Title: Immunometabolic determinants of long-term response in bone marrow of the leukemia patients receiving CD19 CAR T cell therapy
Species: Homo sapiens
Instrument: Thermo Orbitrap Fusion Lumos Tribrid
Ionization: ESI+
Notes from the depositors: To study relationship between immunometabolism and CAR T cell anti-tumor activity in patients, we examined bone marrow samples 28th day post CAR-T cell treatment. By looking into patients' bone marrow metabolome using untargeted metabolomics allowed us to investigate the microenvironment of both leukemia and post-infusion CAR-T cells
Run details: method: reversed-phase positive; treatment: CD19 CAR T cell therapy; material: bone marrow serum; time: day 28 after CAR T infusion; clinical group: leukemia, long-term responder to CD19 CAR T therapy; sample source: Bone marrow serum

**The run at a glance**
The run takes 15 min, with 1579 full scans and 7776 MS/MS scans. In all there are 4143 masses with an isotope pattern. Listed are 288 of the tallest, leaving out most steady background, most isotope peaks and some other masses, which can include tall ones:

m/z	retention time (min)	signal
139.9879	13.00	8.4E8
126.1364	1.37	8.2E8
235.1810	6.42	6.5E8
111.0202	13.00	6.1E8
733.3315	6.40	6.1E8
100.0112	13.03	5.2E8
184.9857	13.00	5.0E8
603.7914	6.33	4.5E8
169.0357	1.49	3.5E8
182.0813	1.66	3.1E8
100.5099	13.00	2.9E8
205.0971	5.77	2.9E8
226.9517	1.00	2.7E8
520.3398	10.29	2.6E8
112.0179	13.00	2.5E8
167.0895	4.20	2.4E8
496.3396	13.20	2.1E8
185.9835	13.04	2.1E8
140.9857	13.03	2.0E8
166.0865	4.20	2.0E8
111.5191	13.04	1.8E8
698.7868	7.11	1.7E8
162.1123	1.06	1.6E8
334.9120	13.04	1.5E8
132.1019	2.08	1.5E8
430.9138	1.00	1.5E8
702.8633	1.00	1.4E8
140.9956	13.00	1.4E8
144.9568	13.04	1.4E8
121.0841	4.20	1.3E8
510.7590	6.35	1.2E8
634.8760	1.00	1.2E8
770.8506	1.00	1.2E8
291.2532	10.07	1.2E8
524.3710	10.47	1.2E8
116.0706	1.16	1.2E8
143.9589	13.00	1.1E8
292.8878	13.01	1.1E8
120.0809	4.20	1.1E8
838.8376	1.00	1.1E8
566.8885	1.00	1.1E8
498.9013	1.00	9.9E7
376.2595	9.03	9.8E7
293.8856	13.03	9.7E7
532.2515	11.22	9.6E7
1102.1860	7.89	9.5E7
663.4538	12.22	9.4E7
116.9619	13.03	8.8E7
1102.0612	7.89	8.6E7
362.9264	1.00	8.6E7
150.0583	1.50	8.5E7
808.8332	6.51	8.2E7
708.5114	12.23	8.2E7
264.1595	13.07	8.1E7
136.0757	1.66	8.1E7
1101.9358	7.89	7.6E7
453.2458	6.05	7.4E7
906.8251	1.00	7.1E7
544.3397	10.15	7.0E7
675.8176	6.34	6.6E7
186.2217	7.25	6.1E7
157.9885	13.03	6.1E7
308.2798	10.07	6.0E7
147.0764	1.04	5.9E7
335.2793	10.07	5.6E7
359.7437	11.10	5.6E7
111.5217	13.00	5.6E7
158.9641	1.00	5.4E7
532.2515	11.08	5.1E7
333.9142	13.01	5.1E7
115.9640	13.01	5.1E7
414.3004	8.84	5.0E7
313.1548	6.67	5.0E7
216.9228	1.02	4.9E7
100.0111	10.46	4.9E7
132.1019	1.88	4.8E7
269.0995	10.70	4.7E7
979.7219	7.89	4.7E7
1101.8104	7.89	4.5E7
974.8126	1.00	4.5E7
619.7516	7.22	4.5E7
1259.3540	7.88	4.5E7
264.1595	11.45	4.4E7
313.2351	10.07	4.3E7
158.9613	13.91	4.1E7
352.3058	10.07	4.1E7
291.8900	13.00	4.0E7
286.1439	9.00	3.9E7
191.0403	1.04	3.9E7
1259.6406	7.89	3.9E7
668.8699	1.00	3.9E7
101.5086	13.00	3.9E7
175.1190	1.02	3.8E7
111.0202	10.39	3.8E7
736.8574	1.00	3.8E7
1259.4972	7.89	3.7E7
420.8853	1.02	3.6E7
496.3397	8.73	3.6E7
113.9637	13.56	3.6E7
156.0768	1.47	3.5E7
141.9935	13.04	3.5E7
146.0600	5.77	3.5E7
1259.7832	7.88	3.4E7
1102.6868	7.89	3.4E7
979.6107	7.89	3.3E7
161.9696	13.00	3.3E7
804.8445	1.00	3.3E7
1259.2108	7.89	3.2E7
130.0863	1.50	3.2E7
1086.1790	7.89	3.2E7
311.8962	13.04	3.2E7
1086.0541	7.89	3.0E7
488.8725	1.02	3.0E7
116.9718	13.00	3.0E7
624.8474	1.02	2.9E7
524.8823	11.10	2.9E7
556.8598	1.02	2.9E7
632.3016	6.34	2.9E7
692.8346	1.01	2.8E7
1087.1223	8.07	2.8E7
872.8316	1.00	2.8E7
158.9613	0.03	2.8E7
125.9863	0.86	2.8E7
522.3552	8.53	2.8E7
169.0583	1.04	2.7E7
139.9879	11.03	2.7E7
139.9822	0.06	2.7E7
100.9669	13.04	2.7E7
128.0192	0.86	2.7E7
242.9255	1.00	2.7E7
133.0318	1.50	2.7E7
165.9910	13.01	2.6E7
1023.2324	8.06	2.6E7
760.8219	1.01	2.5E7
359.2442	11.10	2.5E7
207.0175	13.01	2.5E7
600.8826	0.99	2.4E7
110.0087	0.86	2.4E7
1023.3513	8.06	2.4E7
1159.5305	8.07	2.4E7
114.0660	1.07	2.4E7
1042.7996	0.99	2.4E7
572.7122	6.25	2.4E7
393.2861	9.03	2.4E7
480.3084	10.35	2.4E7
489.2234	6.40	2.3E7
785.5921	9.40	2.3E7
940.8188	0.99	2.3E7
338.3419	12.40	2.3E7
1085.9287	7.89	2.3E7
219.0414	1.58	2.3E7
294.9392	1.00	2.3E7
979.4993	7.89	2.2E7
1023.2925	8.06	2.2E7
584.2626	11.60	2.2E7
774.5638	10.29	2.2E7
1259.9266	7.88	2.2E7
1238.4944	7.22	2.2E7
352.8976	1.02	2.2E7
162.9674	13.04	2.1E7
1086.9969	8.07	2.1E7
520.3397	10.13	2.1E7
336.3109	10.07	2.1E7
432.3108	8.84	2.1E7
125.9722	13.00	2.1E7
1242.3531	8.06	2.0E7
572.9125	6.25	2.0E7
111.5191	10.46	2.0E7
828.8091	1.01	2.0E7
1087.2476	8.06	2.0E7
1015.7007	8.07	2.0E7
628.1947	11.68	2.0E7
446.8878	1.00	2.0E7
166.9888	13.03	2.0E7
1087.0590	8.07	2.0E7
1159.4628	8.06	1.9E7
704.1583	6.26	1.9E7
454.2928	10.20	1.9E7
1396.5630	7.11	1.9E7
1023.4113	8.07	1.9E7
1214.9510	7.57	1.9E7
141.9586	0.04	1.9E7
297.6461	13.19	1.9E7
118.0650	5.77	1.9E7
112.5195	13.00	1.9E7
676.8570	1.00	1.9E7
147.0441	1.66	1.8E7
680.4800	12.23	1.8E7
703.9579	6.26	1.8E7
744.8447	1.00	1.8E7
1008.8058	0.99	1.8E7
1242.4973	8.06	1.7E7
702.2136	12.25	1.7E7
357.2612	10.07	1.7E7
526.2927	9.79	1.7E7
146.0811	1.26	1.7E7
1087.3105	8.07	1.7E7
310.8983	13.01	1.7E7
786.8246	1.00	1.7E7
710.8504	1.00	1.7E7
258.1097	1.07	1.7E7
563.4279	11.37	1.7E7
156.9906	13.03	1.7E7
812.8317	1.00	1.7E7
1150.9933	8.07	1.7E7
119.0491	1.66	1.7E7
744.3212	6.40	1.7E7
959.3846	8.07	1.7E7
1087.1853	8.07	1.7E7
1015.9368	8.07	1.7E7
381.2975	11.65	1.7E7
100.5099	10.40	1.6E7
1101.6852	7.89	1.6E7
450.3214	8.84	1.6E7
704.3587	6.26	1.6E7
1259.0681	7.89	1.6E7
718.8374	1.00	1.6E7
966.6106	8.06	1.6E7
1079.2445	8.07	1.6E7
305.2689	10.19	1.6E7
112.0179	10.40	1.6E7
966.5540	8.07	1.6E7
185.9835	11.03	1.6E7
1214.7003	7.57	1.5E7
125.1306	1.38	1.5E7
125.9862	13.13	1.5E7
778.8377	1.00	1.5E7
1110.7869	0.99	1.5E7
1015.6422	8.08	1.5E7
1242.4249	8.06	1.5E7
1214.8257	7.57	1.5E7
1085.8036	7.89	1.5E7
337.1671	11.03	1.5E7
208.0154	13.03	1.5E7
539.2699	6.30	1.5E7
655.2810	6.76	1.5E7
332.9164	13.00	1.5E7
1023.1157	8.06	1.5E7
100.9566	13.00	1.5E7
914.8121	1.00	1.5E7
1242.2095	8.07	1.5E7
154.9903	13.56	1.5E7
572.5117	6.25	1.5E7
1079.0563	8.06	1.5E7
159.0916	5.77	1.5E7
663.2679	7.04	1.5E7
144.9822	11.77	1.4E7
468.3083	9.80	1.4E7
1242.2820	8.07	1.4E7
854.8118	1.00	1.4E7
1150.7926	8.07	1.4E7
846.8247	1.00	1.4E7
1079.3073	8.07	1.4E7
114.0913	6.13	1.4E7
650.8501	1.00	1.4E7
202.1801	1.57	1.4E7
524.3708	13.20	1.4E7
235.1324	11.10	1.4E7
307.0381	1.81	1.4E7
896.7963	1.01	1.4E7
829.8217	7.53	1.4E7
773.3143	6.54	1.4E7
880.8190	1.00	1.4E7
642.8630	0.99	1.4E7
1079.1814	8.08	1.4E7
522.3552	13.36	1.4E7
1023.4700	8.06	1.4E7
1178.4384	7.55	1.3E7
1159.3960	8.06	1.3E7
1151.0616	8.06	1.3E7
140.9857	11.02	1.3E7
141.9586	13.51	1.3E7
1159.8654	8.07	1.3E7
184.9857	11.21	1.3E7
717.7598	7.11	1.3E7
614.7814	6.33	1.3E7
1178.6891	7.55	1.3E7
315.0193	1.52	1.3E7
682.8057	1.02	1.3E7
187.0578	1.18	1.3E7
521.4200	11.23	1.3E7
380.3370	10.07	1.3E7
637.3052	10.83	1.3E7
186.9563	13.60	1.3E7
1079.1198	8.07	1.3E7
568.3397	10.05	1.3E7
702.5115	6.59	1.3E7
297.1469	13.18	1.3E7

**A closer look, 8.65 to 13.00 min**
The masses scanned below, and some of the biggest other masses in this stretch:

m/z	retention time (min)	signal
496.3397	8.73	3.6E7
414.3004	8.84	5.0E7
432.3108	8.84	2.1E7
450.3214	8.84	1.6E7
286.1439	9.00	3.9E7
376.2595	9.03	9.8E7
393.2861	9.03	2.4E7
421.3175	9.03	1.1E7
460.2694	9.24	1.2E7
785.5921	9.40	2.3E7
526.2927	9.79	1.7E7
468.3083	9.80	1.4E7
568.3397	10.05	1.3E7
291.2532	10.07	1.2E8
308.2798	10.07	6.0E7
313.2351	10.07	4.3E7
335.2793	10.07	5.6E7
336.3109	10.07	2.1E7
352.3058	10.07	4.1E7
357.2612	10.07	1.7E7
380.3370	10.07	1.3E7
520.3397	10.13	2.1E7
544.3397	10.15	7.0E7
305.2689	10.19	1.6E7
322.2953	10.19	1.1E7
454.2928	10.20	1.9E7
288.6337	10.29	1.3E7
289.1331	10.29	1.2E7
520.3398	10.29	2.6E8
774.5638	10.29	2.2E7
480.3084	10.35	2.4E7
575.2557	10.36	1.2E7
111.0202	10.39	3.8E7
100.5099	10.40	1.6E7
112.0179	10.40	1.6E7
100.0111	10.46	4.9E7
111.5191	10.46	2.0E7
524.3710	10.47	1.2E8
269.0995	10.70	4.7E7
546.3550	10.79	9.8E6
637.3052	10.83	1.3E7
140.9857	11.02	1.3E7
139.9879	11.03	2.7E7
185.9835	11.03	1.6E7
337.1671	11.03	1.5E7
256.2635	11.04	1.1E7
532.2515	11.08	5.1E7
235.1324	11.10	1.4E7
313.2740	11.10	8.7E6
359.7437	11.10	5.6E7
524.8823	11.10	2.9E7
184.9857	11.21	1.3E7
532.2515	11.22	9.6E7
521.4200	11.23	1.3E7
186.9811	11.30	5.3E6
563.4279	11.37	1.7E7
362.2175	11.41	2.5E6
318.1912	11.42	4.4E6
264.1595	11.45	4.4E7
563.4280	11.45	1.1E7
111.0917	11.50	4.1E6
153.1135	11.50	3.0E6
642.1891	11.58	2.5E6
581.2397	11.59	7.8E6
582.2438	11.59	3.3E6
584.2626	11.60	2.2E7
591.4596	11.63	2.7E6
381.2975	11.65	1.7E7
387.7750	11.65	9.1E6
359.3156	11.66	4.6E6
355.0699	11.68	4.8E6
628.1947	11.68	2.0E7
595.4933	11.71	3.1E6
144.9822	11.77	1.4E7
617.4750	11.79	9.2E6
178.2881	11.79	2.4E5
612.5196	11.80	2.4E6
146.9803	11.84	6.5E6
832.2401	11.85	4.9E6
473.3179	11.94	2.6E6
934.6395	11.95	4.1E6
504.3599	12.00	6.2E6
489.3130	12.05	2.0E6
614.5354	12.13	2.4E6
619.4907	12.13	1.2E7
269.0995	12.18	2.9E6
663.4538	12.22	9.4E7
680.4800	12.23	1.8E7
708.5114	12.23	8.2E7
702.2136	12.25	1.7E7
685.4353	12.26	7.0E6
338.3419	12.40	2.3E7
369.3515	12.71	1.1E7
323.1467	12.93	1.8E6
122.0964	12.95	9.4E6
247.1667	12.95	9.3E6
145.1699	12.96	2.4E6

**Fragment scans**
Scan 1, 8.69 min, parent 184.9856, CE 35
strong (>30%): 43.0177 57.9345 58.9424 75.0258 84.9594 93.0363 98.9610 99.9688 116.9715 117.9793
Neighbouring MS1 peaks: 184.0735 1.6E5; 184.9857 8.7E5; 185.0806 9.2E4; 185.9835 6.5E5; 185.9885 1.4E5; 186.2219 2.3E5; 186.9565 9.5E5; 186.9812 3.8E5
Likely inorganic or metal-containing ion. (p = 0.80)

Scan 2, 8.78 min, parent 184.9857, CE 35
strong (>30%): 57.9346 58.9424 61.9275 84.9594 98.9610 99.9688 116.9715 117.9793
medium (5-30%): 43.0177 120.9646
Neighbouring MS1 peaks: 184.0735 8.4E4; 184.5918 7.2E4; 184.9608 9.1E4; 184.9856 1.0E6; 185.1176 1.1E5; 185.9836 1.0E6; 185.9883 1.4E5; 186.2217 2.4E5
Likely inorganic or metal-containing ion. (p = 0.80)

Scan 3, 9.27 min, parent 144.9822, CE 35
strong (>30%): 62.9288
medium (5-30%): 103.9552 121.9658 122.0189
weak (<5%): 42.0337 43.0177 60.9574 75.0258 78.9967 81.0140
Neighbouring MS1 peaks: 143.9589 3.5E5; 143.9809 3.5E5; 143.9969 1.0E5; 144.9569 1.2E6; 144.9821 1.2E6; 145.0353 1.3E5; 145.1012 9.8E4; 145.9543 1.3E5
Likely inorganic or metal-containing ion. (p = 0.80) The spectrum may be mixed.

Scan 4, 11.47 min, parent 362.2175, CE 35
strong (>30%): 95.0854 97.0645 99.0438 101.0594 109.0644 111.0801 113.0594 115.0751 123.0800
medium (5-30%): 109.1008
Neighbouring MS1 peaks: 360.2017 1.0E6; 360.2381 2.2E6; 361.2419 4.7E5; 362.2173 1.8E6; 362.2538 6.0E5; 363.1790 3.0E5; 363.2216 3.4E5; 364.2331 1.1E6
Likely formula C17H28O7 ([M+NH4]+, ion C17H32NO7+). (p = 0.83).
Assigned peaks:
95.0854 C7H11+
97.0645 C6H9O+
99.0438 C5H7O2+
101.0594 C5H9O2+
109.0644 C7H9O+
109.1008 C8H13+
111.0801 C7H11O+
113.0594 C6H9O2+
115.0751 C6H11O2+
123.0800 C8H11O+

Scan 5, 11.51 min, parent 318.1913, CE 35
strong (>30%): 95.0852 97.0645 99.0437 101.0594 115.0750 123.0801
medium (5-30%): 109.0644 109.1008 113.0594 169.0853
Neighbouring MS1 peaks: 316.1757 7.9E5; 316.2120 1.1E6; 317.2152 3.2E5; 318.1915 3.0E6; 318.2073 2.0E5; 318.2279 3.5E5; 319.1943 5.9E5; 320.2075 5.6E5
Likely formula C15H24O6 ([M+NH4]+, ion C15H28NO6+). (p = 0.87).
Assigned peaks:
95.0852 C7H11+
97.0645 C6H9O+
99.0437 C5H7O2+
101.0594 C5H9O2+
109.0644 C7H9O+
109.1008 C8H13+
113.0594 C6H9O2+
115.0750 C6H11O2+
123.0801 C8H11O+
169.0853 C9H13O3+
Possible structures for C15H24O6 [M+NH4]+ (probability):
CC=COC1C(C2COC(C)(C)O2)OC2OC(C)(C)OC21: 11%
other: 89%

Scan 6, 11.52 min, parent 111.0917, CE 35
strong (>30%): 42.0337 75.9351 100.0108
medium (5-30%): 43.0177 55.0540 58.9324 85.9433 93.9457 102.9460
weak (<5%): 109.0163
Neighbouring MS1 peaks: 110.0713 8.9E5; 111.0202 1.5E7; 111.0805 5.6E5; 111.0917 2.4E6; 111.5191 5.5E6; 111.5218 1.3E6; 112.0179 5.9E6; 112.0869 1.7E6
Best ion formula, uncertain: C6H11N2+. Some main peaks are unassigned, so the spectrum may be mixed. The spectrum may be mixed.

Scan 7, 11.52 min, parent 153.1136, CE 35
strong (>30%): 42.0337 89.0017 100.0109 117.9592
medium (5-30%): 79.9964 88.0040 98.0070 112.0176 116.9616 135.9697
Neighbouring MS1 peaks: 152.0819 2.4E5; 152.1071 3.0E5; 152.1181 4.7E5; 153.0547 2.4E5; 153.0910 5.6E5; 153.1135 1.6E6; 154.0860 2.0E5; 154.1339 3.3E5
Fragments with one fitting formula: 42.0337 C2H4N+.

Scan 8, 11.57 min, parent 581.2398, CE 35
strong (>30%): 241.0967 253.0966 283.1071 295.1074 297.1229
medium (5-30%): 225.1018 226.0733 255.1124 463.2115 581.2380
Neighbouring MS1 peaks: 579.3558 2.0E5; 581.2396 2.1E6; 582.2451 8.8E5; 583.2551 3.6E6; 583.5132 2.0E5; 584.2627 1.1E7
Best ion formula, uncertain: C33H33N4O6+. (p = 0.56).
Assigned peaks:
225.1018 C14H13N2O+
241.0967 C14H13N2O2+
253.0966 C15H13N2O2+
255.1124 C15H15N2O2+
283.1071 C16H15N2O3+
295.1074 C17H15N2O3+
297.1229 C17H17N2O3+
581.2380 C33H33N4O6+ precursor

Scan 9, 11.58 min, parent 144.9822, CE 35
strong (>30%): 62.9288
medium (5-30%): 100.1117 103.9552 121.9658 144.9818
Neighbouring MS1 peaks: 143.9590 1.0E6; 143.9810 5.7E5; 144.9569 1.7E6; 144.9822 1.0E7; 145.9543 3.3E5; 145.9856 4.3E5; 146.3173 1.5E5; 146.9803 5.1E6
Likely inorganic or metal-containing ion. (p = 0.80)

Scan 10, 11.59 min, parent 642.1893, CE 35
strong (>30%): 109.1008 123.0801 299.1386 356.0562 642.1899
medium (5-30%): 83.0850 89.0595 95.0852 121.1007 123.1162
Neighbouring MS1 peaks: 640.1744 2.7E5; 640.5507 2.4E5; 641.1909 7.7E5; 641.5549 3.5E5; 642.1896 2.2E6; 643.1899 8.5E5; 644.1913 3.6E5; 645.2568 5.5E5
Fragments with one fitting formula: 123.1162 C9H15+, 123.0801 C8H11O+, 121.1007 C9H13+, 109.1008 C8H13+, 95.0852 C7H11+, 89.0595 C4H9O2+, 83.0850 C6H11+.

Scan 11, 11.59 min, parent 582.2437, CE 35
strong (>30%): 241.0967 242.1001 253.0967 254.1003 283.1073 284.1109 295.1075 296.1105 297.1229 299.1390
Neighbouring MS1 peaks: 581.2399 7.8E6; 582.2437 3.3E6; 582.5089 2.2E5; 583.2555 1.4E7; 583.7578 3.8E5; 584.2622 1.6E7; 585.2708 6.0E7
Best ion formula, uncertain: C33H33N4O6+. What was isolated is the M+1 isotope of that ion. (p = 0.61)

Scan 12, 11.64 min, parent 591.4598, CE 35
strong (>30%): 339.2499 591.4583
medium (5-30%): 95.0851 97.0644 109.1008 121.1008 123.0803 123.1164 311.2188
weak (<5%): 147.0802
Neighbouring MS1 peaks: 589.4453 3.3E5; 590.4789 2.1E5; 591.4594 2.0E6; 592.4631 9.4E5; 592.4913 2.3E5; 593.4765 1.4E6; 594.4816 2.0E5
Fragments with one fitting formula: 123.1164 C9H15+, 123.0803 C8H11O+, 121.1008 C9H13+, 109.1008 C8H13+, 97.0644 C6H9O+, 95.0851 C7H11+.

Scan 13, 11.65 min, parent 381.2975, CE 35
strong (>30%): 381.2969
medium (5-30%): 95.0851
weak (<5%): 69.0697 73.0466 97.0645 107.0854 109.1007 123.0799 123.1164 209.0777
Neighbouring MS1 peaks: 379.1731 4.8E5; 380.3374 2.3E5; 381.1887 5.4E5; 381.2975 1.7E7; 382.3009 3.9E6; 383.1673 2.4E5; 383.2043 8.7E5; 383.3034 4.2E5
Probably MG 18:0, C21H42O4, as [M+Na]+. This ion alone may not settle the call. (p = 0.89).
Assigned peaks:
69.0697 C5H9+
95.0851 C7H11+
97.0645 C6H9O+
107.0854 C8H11+
109.1007 C8H13+
123.0799 C8H11O+
123.1164 C9H15+
381.2969 C21H42NaO4+ precursor

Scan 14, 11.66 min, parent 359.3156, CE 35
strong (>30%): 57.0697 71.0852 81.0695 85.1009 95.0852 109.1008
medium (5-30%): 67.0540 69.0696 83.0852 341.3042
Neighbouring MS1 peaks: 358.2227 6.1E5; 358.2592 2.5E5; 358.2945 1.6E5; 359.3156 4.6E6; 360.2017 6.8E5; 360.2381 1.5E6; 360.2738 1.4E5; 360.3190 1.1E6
Appears at about the same time as scan 13, and the two masses fit one molecule, C21H42O4, as [M+Na]+ there and [M+H]+ here. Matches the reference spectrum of MG 18:0: C21H42O4, ion [M+H]+.
Assigned peaks:
57.0697 C4H9+
67.0540 C5H7+
69.0696 C5H9+
71.0852 C5H11+
81.0695 C6H9+
83.0852 C6H11+
85.1009 C6H13+
95.0852 C7H11+
109.1008 C8H13+
341.3042 C21H41O3+

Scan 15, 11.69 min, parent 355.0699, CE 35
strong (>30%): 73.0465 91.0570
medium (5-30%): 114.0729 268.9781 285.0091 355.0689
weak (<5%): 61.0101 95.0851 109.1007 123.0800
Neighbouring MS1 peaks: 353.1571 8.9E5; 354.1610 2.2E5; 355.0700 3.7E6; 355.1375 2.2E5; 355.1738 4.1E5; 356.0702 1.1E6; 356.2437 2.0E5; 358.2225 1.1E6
Likely siloxane background ion. (p = 0.95)

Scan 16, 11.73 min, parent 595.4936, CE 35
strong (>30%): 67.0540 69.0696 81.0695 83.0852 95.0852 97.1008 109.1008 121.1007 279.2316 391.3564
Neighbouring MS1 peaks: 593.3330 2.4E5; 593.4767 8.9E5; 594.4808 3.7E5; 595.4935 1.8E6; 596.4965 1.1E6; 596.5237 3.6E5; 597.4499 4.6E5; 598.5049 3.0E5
Likely formula C36H66O6 ([M+H]+, ion C36H67O6+). (p = 0.85).
Assigned peaks:
67.0540 C5H7+
69.0696 C5H9+
81.0695 C6H9+
83.0852 C6H11+
95.0852 C7H11+
97.1008 C7H13+
109.1008 C8H13+
121.1007 C9H13+
279.2316 C18H31O2+
391.3564 C26H47O2+

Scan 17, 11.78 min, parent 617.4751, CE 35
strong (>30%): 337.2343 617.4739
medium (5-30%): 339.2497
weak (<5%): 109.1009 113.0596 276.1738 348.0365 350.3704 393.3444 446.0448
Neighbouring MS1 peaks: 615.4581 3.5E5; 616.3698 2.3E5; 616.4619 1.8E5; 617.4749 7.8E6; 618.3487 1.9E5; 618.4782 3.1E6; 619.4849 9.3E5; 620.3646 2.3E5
Probably FA 36:3;O4, C36H66O6, as [M+Na]+. This ion alone may not settle the call. (p = 0.77).
Assigned peaks:
109.1009 C8H13+
113.0596 C6H9O2+
337.2343 C18H34NaO4+
339.2497 C18H36NaO4+
617.4739 C36H66NaO6+ precursor

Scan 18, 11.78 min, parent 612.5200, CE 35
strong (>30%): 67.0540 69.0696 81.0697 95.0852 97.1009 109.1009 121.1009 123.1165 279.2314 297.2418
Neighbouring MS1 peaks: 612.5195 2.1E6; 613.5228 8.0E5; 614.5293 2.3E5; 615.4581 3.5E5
Appears at about the same time as scan 17, and the two masses fit one molecule, C36H66O6, as [M+Na]+ there and [M+NH4]+ here. Probably FA 36:3;O4, C36H66O6, as [M+NH4]+. (p = 0.78).
Assigned peaks:
67.0540 C5H7+
69.0696 C5H9+
81.0697 C6H9+
95.0852 C7H11+
97.1009 C7H13+
109.1009 C8H13+
121.1009 C9H13+
123.1165 C9H15+
279.2314 C18H31O2+
297.2418 C18H33O3+

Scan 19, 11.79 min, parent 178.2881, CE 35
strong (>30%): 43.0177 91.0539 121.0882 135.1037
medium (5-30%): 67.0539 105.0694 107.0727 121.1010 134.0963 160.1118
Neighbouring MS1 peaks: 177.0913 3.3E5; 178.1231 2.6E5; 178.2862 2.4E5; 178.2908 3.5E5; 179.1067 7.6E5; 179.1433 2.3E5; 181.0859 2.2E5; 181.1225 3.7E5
Not annotated. The spectrum may be mixed.

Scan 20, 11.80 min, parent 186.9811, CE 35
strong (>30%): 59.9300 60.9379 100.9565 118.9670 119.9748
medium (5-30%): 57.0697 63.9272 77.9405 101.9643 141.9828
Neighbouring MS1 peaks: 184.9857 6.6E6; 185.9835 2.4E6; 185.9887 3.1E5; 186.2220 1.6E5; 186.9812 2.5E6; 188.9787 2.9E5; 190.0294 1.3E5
Likely inorganic or metal-containing ion. (p = 0.80)

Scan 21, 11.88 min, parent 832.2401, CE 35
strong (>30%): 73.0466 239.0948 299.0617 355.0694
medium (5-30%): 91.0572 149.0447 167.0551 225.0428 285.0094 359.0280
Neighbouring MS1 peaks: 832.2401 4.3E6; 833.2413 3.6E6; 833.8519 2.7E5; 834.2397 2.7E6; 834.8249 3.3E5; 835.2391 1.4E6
Likely siloxane background ion. (p = 0.95)

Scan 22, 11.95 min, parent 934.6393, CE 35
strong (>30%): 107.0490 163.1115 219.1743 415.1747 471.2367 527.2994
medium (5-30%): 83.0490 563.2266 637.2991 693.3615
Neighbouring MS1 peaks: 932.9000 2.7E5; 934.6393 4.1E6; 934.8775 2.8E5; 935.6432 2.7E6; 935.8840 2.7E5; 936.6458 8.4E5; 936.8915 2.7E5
Tentatively CC(C)(C)c1cc(CCC(=O)OCC(CO)(COC(=O)CCc2cc(C(C)(C)C)c(O)c(C(C)(C)C)c2)COC(=O)CCc2cc(C(C)(C)C)c(O)c(C(C)(C)C)c2)cc(C(C)(C)C)c1O (C56H84O10, [M+NH4]+). (p = 0.61).
Assigned peaks:
83.0490 C5H7O+
107.0490 C7H7O+
163.1115 C11H15O+
219.1743 C15H23O+
415.1747 C23H27O7+
471.2367 C27H35O7+
527.2994 C31H43O7+
637.2991 C36H45O10+
693.3615 C40H53O10+
Possible structures for C56H84O10 [M+NH4]+ (probability):
CC(C)(C)c1cc(CCC(=O)OCC(CO)(COC(=O)CCc2cc(C(C)(C)C)c(O)c(C(C)(C)C)c2)COC(=O)CCc2cc(C(C)(C)C)c(O)c(C(C)(C)C)c2)cc(C(C)(C)C)c1O: 61%
other: 39%

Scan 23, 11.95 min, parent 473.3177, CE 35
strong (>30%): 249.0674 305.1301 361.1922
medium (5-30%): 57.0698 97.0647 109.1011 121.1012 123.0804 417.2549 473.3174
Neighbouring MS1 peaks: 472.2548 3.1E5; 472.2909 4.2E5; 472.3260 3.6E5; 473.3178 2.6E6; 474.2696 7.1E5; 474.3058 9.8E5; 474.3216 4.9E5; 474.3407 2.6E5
Likely formula C29H45O3P ([M+H]+, ion C29H46O3P+). (p = 0.86). Class: Benzene and substituted derivatives.
Assigned peaks:
57.0698 C4H9+
109.1011 C8H13+
121.1012 C9H13+
249.0674 C13H14O3P+
305.1301 C17H22O3P+
361.1922 C21H30O3P+
417.2549 C25H38O3P+
473.3174 C29H46O3P+ precursor
Possible structures for C29H45O3P [M+H]+ (probability):
CC(C)(C)c1ccc(OP(C)(=O)Oc2ccc(C(C)(C)C)cc2C(C)(C)C)c(C(C)(C)C)c1: 25%
bis(2,4-ditert-butylphenyl) methyl phosphite, COP(Oc1ccc(C(C)(C)C)cc1C(C)(C)C)Oc1ccc(C(C)(C)C)cc1C(C)(C)C: 14%
Cc1cc(C(C)(C)C)c(OP(O)Oc2ccc(C(C)(C)C)cc2C(C)(C)C)c(C(C)(C)C)c1: 11%
other: 50%

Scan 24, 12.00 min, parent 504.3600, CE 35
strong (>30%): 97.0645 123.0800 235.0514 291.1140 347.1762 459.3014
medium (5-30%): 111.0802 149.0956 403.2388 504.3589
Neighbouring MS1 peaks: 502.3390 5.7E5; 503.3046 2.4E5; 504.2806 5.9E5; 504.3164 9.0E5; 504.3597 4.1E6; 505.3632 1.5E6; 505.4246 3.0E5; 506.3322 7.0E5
Neutral losses: C2H7N to 459.3014. Fragments with one fitting formula: 149.0956 C10H13O+, 123.0800 C8H11O+, 111.0802 C7H11O+, 97.0645 C6H9O+. Formula candidates: C30H51NO3P+ 0.36.

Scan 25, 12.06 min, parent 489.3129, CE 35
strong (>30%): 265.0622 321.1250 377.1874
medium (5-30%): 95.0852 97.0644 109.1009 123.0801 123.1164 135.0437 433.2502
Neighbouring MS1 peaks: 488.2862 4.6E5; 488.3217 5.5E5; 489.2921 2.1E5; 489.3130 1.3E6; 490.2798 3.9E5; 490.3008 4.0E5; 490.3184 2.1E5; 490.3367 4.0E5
Likely formula C29H45O4P ([M+H]+, ion C29H46O4P+). (p = 0.80).
Assigned peaks:
95.0852 C7H11+
97.0644 C6H9O+
109.1009 C8H13+
123.0801 C8H11O+
123.1164 C9H15+
265.0622 C13H14O4P+
321.1250 C17H22O4P+
377.1874 C21H30O4P+
433.2502 C25H38O4P+
Possible structures for C29H45O4P [M+H]+ (probability):
bis(2,4-ditert-butylphenyl) methyl phosphate, COP(=O)(Oc1ccc(C(C)(C)C)cc1C(C)(C)C)Oc1ccc(C(C)(C)C)cc1C(C)(C)C: 13%
other: 87%

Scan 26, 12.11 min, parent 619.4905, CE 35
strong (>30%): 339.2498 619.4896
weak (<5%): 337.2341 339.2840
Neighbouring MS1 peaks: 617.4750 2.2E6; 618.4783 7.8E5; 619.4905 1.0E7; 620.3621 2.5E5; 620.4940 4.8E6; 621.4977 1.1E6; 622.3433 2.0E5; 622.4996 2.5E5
Best ion formula, uncertain: C36H68NaO6+. A better scan would help confirm this. (p = 0.90).
Assigned peaks:
339.2498 C18H36NaO4+
619.4896 C36H68NaO6+ precursor

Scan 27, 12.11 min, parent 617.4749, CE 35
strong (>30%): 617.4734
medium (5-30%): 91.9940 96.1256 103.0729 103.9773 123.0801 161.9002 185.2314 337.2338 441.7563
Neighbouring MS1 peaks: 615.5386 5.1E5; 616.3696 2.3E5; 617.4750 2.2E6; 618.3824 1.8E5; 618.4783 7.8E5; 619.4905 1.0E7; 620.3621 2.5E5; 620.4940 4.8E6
Best ion formula, uncertain: C36H66NaO6+. A better scan would help confirm this.

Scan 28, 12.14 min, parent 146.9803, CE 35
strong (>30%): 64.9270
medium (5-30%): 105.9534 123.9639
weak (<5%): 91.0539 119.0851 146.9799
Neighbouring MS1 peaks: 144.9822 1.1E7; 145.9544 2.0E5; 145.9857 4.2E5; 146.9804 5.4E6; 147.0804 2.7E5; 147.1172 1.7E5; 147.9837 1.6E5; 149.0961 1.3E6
Likely inorganic or metal-containing ion. A better scan would help confirm this. (p = 0.78)

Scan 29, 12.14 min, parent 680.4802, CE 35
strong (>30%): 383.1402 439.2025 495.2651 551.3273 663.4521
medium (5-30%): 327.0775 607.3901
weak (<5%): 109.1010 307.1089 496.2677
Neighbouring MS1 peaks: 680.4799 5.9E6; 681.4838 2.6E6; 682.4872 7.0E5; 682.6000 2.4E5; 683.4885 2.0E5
Likely Tris(2,4-di-tert-butylphenyl)phosphate, CC(C)(C)c1ccc(OP(=O)(Oc2ccc(C(C)(C)C)cc2C(C)(C)C)Oc2ccc(C(C)(C)C)cc2C(C)(C)C)c(C(C)(C)C)c1 (C42H63O4P, [M+NH4]+). (p = 0.74). Class: Organic phosphoric acids and derivatives.
Assigned peaks:
327.0775 C18H16O4P+
383.1402 C22H24O4P+
439.2025 C26H32O4P+
495.2651 C30H40O4P+
551.3273 C34H48O4P+
607.3901 C38H56O4P+
663.4521 C42H64O4P+
Possible structures for C42H63O4P [M+NH4]+ (probability):
Tris(2,4-di-tert-butylphenyl)phosphate, CC(C)(C)c1ccc(OP(=O)(Oc2ccc(C(C)(C)C)cc2C(C)(C)C)Oc2ccc(C(C)(C)C)cc2C(C)(C)C)c(C(C)(C)C)c1: 74%
other: 26%

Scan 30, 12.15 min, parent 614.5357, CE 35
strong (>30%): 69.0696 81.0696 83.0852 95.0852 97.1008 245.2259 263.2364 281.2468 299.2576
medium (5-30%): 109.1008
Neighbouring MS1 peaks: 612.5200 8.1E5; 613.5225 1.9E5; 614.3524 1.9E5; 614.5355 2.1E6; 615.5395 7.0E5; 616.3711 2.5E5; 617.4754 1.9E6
Best ion formula, uncertain: C36H72NO6+. (p = 0.62).
Assigned peaks:
69.0696 C5H9+
81.0696 C6H9+
83.0852 C6H11+
95.0852 C7H11+
97.1008 C7H13+
109.1008 C8H13+
245.2259 C18H29+
263.2364 C18H31O+
281.2468 C18H33O2+
299.2576 C18H35O3+

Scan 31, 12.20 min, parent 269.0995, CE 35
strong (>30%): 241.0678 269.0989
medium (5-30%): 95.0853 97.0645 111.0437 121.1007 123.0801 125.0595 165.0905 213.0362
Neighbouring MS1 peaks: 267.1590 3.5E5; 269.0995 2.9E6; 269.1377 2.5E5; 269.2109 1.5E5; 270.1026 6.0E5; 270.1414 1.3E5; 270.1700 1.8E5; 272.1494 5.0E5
Likely 2,4-Diethyl-thioxanthen-9-one, CCc1cc(CC)c2sc3ccccc3c(=O)c2c1 or a close isomer (C17H16OS, [M+H]+). A better scan would help confirm this. (p = 0.76).
Assigned peaks:
95.0853 C7H11+
97.0645 C6H9O+
121.1007 C9H13+
123.0801 C8H11O+
213.0362 C13H9OS+
241.0678 C15H13OS+
269.0989 C17H17OS+ precursor
Possible structures for C17H16OS [M+H]+ (probability):
2,4-Diethyl-thioxanthen-9-one, CCc1cc(CC)c2sc3ccccc3c(=O)c2c1: 34%
other: 66%

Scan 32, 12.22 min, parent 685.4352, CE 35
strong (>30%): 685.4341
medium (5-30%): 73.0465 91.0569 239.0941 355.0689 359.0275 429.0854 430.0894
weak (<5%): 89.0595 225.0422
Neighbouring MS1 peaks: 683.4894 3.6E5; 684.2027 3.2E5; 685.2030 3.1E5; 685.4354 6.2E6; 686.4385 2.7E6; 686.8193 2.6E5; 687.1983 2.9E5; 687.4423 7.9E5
Elutes with scan 29, and together they fit one molecule, C42H63O4P, as [M+NH4]+ there and [M+Na]+ here. Going by this scan only: Likely siloxane background ion. (p = 0.95)

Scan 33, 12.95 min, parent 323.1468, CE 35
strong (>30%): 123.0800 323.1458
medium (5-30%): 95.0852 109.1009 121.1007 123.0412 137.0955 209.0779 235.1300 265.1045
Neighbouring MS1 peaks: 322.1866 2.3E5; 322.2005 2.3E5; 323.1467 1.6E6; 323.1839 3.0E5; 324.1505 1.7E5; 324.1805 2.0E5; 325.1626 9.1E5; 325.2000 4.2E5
Likely formula C15H24O6 ([M+Na]+, ion C15H24NaO6+). (p = 0.70).
Assigned peaks:
95.0852 C7H11+
109.1009 C8H13+
121.1007 C9H13+
123.0412 C5H8NaO2+
123.0800 C8H11O+
137.0955 C9H13O+
209.0779 C9H14NaO4+
235.1300 C12H20NaO3+
265.1045 C12H18NaO5+
323.1458 C15H24NaO6+ precursor

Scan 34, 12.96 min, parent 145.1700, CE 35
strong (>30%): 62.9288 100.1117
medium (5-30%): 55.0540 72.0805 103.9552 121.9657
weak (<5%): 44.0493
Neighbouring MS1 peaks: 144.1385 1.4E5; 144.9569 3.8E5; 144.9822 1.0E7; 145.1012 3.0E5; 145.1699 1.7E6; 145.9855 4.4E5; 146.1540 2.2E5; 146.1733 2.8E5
Best ion formula, uncertain: C8H21N2+. Some main peaks are unassigned, so the spectrum may be mixed. The spectrum may be mixed.

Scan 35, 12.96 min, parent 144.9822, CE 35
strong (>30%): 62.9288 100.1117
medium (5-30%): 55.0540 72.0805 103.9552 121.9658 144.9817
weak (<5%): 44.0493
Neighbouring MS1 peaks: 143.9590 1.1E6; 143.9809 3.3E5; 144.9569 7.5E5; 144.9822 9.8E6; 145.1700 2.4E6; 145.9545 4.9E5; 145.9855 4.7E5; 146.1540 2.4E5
Likely inorganic or metal-containing ion. A better scan would help confirm this. (p = 0.78)

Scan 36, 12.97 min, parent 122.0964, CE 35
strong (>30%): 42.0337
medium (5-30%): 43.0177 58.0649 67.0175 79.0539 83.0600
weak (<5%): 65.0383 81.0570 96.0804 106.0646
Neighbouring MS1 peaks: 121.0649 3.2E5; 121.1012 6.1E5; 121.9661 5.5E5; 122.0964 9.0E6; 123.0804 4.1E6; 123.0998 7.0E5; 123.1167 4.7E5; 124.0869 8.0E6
Likely formula C8H11N ([M+H]+, ion C8H12N+). (p = 0.90).
Assigned peaks:
42.0337 C2H4N+
58.0649 C3H8N+
65.0383 C5H5+
79.0539 C6H7+
96.0804 C6H10N+
Possible structures for C8H11N [M+H]+ (probability):
Phenethylamine, NCCc1ccccc1: 9%
2,6-Xylidine, Cc1cccc(C)c1N: 4%
other: 87%

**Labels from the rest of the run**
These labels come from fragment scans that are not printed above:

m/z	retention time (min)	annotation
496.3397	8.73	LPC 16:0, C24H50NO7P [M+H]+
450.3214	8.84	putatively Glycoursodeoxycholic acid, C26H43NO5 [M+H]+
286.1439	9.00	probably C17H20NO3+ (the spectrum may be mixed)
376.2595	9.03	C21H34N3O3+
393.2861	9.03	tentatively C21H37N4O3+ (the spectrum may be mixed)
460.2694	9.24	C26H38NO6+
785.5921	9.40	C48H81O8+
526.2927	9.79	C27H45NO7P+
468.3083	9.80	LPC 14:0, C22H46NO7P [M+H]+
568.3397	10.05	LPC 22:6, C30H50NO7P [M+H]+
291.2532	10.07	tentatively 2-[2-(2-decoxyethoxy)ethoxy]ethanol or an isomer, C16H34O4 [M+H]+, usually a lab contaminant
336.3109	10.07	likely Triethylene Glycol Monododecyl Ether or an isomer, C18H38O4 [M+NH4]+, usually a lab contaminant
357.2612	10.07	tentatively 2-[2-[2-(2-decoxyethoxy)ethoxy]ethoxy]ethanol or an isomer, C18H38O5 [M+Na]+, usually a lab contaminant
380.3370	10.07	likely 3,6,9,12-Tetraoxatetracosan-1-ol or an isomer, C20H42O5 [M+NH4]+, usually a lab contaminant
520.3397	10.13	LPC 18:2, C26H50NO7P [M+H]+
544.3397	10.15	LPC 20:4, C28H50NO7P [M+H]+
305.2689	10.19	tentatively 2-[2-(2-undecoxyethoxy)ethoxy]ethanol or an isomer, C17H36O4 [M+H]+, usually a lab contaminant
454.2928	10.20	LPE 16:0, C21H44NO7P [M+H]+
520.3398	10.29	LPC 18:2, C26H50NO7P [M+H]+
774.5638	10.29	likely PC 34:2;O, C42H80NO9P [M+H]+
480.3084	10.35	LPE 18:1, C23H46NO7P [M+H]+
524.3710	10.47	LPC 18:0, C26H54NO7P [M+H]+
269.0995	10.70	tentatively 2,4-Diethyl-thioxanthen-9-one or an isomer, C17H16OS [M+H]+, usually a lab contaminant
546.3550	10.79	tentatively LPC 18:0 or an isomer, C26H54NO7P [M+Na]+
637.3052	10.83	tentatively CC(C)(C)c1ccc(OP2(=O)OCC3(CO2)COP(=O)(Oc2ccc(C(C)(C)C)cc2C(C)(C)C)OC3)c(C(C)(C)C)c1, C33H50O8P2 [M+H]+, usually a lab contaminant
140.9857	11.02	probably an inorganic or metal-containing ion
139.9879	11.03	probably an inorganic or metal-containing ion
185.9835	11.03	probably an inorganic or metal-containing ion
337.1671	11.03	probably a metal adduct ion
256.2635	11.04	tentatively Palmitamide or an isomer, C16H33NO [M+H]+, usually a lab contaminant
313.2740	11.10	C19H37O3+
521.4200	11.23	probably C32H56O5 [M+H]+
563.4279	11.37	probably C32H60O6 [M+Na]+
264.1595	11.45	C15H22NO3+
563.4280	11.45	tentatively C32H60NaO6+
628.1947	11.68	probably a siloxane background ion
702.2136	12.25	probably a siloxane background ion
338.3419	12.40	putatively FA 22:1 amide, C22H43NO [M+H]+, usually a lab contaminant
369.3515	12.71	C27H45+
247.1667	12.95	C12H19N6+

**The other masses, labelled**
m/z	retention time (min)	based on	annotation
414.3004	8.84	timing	probably [M+H-2H2O]+ of the molecule that gives 450.3214 (putatively Glycoursodeoxycholic acid)
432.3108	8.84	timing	probably [M+H-H2O]+ of the molecule that gives 450.3214 (putatively Glycoursodeoxycholic acid)
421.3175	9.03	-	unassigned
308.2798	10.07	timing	probably [M+NH4]+ of the molecule that gives 291.2532 (tentatively 2-[2-(2-decoxyethoxy)ethoxy]ethanol or an isomer), usually a lab contaminant
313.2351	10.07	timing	probably [M+Na]+ of the molecule that gives 291.2532 (tentatively 2-[2-(2-decoxyethoxy)ethoxy]ethanol or an isomer), usually a lab contaminant
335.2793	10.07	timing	probably [M+H]+ of the molecule that gives 357.2612 (C18H38O5), usually a lab contaminant
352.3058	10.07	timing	probably [M+NH4]+ of the molecule that gives 357.2612 (C18H38O5), usually a lab contaminant
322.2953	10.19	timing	probably [M+NH4]+ of the molecule that gives 305.2689 (tentatively 2-[2-(2-undecoxyethoxy)ethoxy]ethanol or an isomer), usually a lab contaminant
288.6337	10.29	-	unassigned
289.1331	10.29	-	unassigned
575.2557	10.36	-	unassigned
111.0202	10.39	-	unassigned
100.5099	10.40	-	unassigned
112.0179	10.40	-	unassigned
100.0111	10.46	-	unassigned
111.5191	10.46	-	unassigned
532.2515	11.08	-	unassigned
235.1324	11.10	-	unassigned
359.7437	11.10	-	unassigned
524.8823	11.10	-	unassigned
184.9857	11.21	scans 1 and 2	probably an inorganic or metal-containing ion
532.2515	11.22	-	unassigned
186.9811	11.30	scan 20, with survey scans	probably an isotope peak of 184.9857
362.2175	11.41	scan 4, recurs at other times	probably C17H28O7 [M+NH4]+ (perhaps background, or a peak's tail)
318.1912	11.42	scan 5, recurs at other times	probably C15H24O6 [M+NH4]+ (perhaps background, or a peak's tail)
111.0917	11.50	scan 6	tentatively C6H11N2+ (the spectrum may be mixed)
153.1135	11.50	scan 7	unassigned
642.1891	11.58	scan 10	unassigned
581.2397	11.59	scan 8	tentatively C33H33N4O6+
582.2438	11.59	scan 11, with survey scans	probably an isotope peak of 581.2397
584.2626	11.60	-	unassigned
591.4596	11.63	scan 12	unassigned
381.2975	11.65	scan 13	likely MG 18:0, C21H42O4 [M+Na]+
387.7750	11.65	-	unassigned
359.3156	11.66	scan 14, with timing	probably [M+H]+ of the molecule that gives 381.2975 (likely MG 18:0)
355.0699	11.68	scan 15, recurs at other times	probably a siloxane background ion (perhaps background, or a peak's tail)
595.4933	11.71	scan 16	probably C36H66O6 [M+H]+
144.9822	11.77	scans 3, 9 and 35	probably an inorganic or metal-containing ion
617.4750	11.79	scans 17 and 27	likely FA 36:3;O4, C36H66O6 [M+Na]+
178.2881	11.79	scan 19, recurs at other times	unassigned (perhaps background, or a peak's tail)
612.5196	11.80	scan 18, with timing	probably [M+NH4]+ of the molecule that gives 617.4750 (likely FA 36:3;O4)
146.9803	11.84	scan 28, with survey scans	probably an isotope peak of 144.9822
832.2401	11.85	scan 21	probably a siloxane background ion
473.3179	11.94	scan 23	probably C29H45O3P [M+H]+
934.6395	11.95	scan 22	tentatively CC(C)(C)c1cc(CCC(=O)OCC(CO)(COC(=O)CCc2cc(C(C)(C)C)c(O)c(C(C)(C)C)c2)COC(=O)CCc2cc(C(C)(C)C)c(O)c(C(C)(C)C)c2)cc(C(C)(C)C)c1O, C56H84O10 [M+NH4]+, usually a lab contaminant
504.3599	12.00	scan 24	unassigned
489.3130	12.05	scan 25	probably C29H45O4P [M+H]+
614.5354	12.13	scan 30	tentatively C36H72NO6+
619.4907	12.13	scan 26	tentatively C36H68NaO6+
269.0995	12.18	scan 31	likely 2,4-Diethyl-thioxanthen-9-one or an isomer, C17H16OS [M+H]+, usually a lab contaminant
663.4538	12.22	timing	probably [M+H]+ of the molecule that gives 680.4800 (likely Tris(2,4-di-tert-butylphenyl)phosphate), usually a lab contaminant
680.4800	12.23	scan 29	likely Tris(2,4-di-tert-butylphenyl)phosphate, C42H63O4P [M+NH4]+, usually a lab contaminant
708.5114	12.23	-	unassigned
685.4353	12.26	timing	probably [M+Na]+ of the molecule that gives 680.4800 (likely Tris(2,4-di-tert-butylphenyl)phosphate), usually a lab contaminant
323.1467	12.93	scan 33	probably C15H24O6 [M+Na]+
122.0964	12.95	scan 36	probably C8H11N [M+H]+
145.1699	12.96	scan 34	tentatively C8H21N2+ (the spectrum may be mixed)

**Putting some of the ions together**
- At 8.84 min, 3 masses probably come from one molecule, putatively Glycoursodeoxycholic acid (C26H43NO5): 450.3214 [M+H]+, 432.3108 [M+H-H2O]+ and 414.3004 [M+H-2H2O]+.
- At 10.07 min, 3 masses probably come from one molecule, tentatively 2-[2-(2-decoxyethoxy)ethoxy]ethanol or an isomer (C16H34O4), usually a lab contaminant: 291.2532 [M+H]+, 313.2351 [M+Na]+ and 308.2798 [M+NH4]+.
- At 10.07 min, 3 masses probably come from one molecule, tentatively 2-[2-[2-(2-decoxyethoxy)ethoxy]ethoxy]ethanol or an isomer (C18H38O5), usually a lab contaminant: 357.2612 [M+Na]+, 335.2793 [M+H]+ and 352.3058 [M+NH4]+.
- At 10.19 min, 2 masses probably come from one molecule, tentatively 2-[2-(2-undecoxyethoxy)ethoxy]ethanol or an isomer (C17H36O4), usually a lab contaminant: 305.2689 [M+H]+ and 322.2953 [M+NH4]+.
- At 11.65 min, 2 masses probably come from one molecule, likely MG 18:0 (C21H42O4): 381.2975 [M+Na]+ and 359.3156 [M+H]+.
- At 11.79 min, 2 masses probably come from one molecule, likely FA 36:3;O4 (C36H66O6): 617.4750 [M+Na]+ and 612.5196 [M+NH4]+.
- At 12.23 min, 3 masses probably come from one molecule, likely Tris(2,4-di-tert-butylphenyl)phosphate (C42H63O4P), usually a lab contaminant: 680.4800 [M+NH4]+, 663.4538 [M+H]+ and 685.4353 [M+Na]+.